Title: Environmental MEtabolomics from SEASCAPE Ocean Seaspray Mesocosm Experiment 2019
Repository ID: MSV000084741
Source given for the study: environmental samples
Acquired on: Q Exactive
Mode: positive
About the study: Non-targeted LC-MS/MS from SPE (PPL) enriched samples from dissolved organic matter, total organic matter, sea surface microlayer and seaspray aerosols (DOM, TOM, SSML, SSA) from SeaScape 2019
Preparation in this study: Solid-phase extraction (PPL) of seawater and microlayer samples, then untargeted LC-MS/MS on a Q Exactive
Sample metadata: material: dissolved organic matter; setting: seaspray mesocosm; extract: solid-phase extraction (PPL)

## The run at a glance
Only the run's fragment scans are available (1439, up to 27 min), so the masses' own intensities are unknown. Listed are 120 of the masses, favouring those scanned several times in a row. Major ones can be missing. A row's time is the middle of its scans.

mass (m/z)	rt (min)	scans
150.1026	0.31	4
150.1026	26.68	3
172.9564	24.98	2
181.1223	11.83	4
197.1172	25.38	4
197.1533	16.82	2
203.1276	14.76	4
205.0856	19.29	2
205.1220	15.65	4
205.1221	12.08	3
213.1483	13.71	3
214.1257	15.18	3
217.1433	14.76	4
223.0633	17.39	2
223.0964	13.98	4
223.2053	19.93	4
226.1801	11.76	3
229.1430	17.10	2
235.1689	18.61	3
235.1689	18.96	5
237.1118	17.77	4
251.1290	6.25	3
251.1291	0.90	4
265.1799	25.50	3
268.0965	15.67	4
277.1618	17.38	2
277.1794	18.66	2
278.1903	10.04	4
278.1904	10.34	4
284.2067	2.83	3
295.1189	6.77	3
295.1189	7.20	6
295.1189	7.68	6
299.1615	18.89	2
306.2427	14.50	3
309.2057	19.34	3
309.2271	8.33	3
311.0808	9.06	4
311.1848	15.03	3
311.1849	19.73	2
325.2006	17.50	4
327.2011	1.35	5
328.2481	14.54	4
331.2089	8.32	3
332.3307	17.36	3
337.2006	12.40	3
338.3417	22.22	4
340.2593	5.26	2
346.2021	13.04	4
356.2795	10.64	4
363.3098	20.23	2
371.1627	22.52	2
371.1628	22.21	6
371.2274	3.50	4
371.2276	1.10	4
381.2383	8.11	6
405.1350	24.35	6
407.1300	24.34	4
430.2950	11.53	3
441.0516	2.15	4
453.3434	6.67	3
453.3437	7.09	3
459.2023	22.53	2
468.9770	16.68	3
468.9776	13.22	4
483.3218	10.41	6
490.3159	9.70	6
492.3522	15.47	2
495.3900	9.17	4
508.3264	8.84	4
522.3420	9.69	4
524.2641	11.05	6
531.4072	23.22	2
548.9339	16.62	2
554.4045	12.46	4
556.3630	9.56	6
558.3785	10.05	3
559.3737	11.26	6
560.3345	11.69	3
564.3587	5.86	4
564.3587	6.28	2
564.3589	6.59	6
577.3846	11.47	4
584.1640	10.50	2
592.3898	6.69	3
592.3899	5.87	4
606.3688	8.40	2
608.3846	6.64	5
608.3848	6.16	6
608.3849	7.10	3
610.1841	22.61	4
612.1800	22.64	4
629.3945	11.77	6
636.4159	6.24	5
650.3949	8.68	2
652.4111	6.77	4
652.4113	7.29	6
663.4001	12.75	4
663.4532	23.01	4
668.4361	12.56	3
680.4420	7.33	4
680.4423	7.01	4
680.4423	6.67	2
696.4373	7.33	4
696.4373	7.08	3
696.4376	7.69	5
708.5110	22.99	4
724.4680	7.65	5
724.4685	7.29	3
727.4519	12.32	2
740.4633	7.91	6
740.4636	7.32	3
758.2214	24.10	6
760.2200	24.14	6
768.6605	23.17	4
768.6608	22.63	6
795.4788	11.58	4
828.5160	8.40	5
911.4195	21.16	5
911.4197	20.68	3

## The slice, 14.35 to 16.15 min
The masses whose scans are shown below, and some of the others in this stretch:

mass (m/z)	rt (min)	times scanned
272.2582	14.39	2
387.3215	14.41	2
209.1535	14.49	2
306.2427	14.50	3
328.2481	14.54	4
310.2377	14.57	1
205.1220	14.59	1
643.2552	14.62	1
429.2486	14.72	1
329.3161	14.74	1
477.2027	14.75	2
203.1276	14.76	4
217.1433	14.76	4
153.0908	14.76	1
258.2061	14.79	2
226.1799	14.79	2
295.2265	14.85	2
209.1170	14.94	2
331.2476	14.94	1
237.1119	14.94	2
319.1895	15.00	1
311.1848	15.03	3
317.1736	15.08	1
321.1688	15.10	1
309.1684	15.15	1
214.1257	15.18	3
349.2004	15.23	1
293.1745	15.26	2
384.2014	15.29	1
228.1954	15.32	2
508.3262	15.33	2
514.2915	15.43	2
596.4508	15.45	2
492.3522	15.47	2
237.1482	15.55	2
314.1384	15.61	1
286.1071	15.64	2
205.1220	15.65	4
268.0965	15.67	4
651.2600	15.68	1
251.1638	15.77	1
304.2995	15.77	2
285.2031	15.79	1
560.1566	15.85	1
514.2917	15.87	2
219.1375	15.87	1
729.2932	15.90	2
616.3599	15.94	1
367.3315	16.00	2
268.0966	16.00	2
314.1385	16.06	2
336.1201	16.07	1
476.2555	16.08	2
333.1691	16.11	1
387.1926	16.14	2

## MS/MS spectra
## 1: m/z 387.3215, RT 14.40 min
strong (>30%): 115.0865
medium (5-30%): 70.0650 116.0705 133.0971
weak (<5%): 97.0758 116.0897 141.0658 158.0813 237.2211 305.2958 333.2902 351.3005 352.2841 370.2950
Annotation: [M+H]+ of C21H42N2O4; a weak lead is 3-hydroxyhexadecanoyl ornithine, CCCCCCCCCCCCCC(O)CC(=O)NC(CCCN)C(=O)O or something close to it. (p = 0.56)

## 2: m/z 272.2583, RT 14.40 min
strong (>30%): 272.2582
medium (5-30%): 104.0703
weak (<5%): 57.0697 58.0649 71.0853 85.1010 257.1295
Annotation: Likely 2-(Dodecyldimethylammonio)acetate, CCCCCCCCCCCC[N+](C)(C)CC(=O)[O-] or a close isomer (C16H33NO2, [M+H]+). (p = 0.82)

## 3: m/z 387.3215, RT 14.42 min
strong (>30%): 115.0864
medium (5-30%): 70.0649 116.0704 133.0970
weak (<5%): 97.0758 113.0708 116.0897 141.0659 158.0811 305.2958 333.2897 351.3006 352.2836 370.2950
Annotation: [M+H]+ of C21H42N2O4; a weak lead is 3-hydroxyhexadecanoyl ornithine, CCCCCCCCCCCCCC(O)CC(=O)NC(CCCN)C(=O)O or something close to it. (p = 0.56)

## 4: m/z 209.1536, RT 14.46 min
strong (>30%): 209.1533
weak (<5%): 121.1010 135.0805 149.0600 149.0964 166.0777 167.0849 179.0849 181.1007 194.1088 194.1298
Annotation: Ion formula C13H21O2+; adduct and structure open. This scan alone may not settle the call.

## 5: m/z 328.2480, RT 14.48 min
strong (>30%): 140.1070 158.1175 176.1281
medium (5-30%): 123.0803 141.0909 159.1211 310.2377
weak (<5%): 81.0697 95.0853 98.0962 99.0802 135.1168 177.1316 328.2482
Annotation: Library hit: CC(C)CC1NC(=O)CCCCCCCC(C)OC(=O)CC1O; C18H33NO4; [M+H]+.

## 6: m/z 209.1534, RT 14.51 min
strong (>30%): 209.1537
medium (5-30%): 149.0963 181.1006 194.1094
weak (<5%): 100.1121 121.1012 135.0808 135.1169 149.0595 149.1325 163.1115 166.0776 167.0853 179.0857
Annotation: Ion formula C13H21O2+; adduct and structure open.

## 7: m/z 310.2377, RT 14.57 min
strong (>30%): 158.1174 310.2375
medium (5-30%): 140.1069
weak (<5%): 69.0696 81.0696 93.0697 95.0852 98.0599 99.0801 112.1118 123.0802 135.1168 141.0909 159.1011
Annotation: Appears at about the same time as scan 5, and together they fit one molecule, C18H33NO4, as [M+H]+ there and [M+H-H2O]+ here. That would make the ion C18H32NO3+.

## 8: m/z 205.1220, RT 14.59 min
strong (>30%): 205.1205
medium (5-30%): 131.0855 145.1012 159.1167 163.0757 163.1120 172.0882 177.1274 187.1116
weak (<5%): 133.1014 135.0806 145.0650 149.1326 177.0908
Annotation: Ion formula C13H17O2+; adduct and structure open. (p = 1.00)

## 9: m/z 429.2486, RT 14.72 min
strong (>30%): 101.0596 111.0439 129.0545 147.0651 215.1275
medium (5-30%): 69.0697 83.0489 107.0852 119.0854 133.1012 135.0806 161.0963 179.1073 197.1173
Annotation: Fragments: 215.1275 C11H19O4+, 147.0651 C6H11O4+, 129.0545 C6H9O3+, 111.0439 C6H7O2+. Ion formula C22H37O8+; adduct and structure open. (p = 0.99)

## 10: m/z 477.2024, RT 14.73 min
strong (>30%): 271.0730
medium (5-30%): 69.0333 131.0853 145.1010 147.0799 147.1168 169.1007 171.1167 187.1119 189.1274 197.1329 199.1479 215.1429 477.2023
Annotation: Formula candidates: C30H30NaO4+ 0.11. Low-mass fragments fit 171.1167 C13H15+, 169.1007 C13H13+, 147.1168 C11H15+, 131.0853 C10H11+, 69.0333 C4H5O+.

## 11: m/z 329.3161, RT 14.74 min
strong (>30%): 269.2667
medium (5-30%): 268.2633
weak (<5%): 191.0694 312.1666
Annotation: Ion formula probably C19H41N2O2+. Some main peaks are unassigned, so the spectrum may be mixed.

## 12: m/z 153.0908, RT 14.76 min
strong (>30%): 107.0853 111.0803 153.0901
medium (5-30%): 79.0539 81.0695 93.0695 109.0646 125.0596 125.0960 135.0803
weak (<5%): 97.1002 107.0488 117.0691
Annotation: Assigned ions: 135.0803 C9H11O+, 125.0960 C8H13O+, 111.0803 C7H11O+, 107.0853 C8H11+. Ion formula C9H13O2+; adduct and structure open. (p = 1.00)

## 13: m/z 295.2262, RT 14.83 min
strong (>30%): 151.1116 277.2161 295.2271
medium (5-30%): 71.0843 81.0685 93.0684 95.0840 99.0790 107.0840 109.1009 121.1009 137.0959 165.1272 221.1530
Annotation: Ion formula C18H31O3+; adduct and structure open. (p = 1.00)

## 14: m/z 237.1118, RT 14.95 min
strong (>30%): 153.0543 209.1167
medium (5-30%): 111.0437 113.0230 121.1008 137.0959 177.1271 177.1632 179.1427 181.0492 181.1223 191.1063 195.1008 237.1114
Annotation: Ion formula C13H17O4+; adduct and structure open. (p = 0.99).
Candidates for C13H16O4 [M+H]+, with the chance of each:
- CC1(C)CC(=O)C2=C(C1)OC1OC(=O)CC21C: 0.10
- CC1(C)CC(=O)C2=C(C1)OC1(CCC(=O)O1)C2: 0.06
- none of these: 0.84

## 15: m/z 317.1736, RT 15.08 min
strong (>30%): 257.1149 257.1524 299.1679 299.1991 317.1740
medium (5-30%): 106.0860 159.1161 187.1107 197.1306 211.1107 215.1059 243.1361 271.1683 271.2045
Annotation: Ion formula probably C19H25O4+. (p = 0.80)

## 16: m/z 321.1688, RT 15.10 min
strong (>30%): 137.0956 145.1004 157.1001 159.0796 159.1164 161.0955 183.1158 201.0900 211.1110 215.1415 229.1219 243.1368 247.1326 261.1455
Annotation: Likely formula C18H24O5 ([M+H]+, ion C18H25O5+). (p = 0.84)

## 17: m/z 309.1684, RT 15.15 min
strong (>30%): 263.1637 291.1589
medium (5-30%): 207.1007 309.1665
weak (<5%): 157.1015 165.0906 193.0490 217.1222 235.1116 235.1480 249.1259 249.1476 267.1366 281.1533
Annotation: Assigned ions: 291.1589 C17H23O4+, 263.1637 C16H23O3+. Likely formula C17H24O5 ([M+H]+, ion C17H25O5+). (p = 0.91)

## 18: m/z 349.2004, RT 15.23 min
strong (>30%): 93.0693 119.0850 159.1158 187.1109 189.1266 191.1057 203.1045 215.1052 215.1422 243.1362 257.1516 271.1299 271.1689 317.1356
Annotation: Ion formula C20H29O5+; adduct and structure open. (p = 0.99)

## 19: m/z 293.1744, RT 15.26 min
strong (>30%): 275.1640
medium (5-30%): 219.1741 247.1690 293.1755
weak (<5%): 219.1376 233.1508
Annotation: Likely formula C17H24O4 ([M+H]+, ion C17H25O4+). (p = 0.86)

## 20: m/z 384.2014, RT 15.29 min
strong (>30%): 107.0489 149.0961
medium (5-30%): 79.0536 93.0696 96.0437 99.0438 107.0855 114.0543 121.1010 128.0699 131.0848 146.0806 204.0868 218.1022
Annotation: Ion formula C19H30NO7+; adduct and structure open. (p = 0.95)

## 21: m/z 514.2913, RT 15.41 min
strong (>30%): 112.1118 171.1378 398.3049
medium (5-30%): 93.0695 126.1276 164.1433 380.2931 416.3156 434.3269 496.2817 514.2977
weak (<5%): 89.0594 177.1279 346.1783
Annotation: Tentatively the lipid LPC 18:5 (C26H44NO7P, [M+H]+). This scan alone may not settle the call. (p = 0.53)

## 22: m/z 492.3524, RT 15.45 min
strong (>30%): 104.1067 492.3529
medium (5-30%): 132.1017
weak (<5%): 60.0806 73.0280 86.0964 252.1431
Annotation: Ion formula probably C25H50NO8+. (p = 0.57)

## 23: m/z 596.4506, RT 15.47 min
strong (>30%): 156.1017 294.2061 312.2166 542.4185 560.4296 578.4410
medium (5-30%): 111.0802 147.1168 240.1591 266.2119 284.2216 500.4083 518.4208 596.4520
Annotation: Likely formula C34H61NO7 ([M+H]+, ion C34H62NO7+). (p = 0.75)

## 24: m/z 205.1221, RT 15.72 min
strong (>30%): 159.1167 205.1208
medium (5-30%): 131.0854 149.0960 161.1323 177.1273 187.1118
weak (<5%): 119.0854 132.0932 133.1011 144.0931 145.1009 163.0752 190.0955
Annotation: Ion formula C13H17O2+; adduct and structure open. (p = 1.00)

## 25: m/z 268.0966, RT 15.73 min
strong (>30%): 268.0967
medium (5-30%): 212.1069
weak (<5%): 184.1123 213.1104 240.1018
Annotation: Ion formula C16H14NO3+; adduct and structure open. (p = 0.99)

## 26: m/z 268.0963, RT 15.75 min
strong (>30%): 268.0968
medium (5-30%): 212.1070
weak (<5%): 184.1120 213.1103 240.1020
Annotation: Ion formula C16H14NO3+; adduct and structure open. (p = 0.99)

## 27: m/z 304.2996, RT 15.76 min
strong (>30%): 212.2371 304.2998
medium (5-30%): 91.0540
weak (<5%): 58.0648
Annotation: Assigned ions: 212.2371 C14H30N+, 91.0540 C7H7+. Ion formula C21H38N+; adduct and structure open. (p = 1.00)

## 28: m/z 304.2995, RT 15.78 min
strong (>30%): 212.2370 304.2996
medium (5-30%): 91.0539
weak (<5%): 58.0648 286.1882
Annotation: Ion formula C21H38N+; adduct and structure open. (p = 1.00) Class: Benzene and substituted derivatives.

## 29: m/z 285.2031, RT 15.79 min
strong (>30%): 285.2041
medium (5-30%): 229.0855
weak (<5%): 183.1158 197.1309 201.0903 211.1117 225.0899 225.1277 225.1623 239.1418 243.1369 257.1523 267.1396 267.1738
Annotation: Unknown.

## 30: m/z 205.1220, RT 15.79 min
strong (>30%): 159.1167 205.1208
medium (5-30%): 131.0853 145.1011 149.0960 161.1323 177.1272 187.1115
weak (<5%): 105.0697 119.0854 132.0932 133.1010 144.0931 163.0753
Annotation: Ion formula C13H17O2+; adduct and structure open. (p = 1.00)

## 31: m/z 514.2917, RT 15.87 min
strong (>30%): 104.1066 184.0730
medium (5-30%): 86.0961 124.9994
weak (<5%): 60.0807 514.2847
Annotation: Lipid: LPC 18:5 (C26H44NO7P, [M+H]+).

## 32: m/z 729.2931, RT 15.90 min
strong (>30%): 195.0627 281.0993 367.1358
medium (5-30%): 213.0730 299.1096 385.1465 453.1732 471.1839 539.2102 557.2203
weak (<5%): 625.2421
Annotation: Assigned product ions: 367.1358 C16H24NaO8+, 281.0993 C12H18NaO6+. Likely formula C32H50O17 ([M+Na]+, ion C32H50NaO17+). (p = 1.00).
Candidates for C32H50O17 [M+Na]+, with the chance of each:
- CC(O)CC(=O)OC(C)CC(=O)OC(C)CC(=O)OC(C)CC(=O)OC(C)CC(=O)OC(C)CC(=O)OC(C)CC(=O)OC(C)CC(=O)O (in silico): 0.23
- none of these: 0.77

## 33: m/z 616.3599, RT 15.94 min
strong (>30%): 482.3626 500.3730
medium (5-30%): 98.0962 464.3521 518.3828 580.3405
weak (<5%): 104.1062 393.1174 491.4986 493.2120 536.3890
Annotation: Mass differences fit H3PO4 to 518.3828. Low-mass fragments fit 98.0962 C6H12N+.

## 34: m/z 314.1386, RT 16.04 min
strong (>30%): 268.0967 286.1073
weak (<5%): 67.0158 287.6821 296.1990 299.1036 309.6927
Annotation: Fragment formulas: 286.1073 C16H16NO4+, 268.0967 C16H14NO3+. Likely formula C18H19NO4 ([M+H]+, ion C18H20NO4+). (p = 0.78).
Candidates for C18H19NO4 [M+H]+, with the chance of each:
- Coumarin 314, CCOC(=O)c1cc2cc3c4c(c2oc1=O)CCCN4CCC3: 0.21
- none of these: 0.79

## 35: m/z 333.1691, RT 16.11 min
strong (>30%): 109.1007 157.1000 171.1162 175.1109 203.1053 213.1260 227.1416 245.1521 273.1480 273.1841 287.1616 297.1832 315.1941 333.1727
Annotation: Ion formula C19H25O5+; adduct and structure open.

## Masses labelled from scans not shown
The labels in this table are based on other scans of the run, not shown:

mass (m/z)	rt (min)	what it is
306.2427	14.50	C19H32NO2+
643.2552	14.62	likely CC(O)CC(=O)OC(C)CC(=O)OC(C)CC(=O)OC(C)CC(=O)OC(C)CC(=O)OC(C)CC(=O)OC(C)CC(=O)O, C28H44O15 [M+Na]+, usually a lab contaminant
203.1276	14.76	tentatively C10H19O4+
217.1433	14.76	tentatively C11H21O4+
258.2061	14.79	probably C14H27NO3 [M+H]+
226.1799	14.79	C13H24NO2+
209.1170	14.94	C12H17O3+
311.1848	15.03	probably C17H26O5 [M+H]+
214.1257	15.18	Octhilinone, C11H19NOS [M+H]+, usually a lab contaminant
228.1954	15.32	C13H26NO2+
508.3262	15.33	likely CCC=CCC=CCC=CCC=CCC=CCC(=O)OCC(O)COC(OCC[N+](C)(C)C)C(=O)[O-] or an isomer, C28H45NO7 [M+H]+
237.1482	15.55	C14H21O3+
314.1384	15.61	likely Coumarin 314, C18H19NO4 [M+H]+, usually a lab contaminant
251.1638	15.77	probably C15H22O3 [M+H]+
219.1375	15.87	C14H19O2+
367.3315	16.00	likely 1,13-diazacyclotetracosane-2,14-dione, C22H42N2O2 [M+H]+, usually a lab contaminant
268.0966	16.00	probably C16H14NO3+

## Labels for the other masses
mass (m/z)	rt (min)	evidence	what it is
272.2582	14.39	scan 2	likely 2-(Dodecyldimethylammonio)acetate or an isomer, C16H33NO2 [M+H]+, usually a lab contaminant
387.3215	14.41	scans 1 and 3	tentatively 3-hydroxyhexadecanoyl ornithine or an isomer, C21H42N2O4 [M+H]+
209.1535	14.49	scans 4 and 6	probably C13H21O2+
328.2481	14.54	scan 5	putatively CC(C)CC1NC(=O)CCCCCCCC(C)OC(=O)CC1O, C18H33NO4 [M+H]+
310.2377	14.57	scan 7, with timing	probably [M+H-H2O]+ of the molecule that gives 328.2481 (putatively CC(C)CC1NC(=O)CCCCCCCC(C)OC(=O)CC1O)
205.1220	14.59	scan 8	C13H17O2+
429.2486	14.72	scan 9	C22H37O8+
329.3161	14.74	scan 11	tentatively C19H41N2O2+ (the spectrum may be mixed)
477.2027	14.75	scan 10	no label
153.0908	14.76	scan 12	C9H13O2+
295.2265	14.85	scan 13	C18H31O3+
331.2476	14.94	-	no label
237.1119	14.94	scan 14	C13H17O4+
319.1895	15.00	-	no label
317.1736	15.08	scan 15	tentatively C19H25O4+
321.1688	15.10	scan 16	probably C18H24O5 [M+H]+
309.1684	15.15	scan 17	probably C17H24O5 [M+H]+
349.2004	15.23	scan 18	C20H29O5+
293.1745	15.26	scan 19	probably C17H24O4 [M+H]+
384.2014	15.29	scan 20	C19H30NO7+
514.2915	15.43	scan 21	tentatively LPC 18:5, C26H44NO7P [M+H]+
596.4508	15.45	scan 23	probably C34H61NO7 [M+H]+
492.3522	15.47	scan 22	tentatively C25H50NO8+
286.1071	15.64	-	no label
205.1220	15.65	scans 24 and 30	C13H17O2+
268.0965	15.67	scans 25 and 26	C16H14NO3+
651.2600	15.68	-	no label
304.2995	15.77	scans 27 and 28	C21H38N+
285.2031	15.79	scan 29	no label
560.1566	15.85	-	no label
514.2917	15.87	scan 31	LPC 18:5, C26H44NO7P [M+H]+
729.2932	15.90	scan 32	probably C32H50O17 [M+Na]+
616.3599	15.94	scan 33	no label
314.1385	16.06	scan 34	probably C18H19NO4 [M+H]+
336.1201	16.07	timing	probably [M+Na]+ of the molecule that gives 314.1385 (C18H19NO4)
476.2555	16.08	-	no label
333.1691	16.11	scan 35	probably C19H25O5+
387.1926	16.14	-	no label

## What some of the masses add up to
- At 14.54 min, 2 masses probably come from one molecule, putatively CC(C)CC1NC(=O)CCCCCCCC(C)OC(=O)CC1O (C18H33NO4): 328.2481 [M+H]+ and 310.2377 [M+H-H2O]+.
- At 16.06 min, 2 masses probably come from one molecule, C18H19NO4: 314.1385 [M+H]+ and 336.1201 [M+Na]+.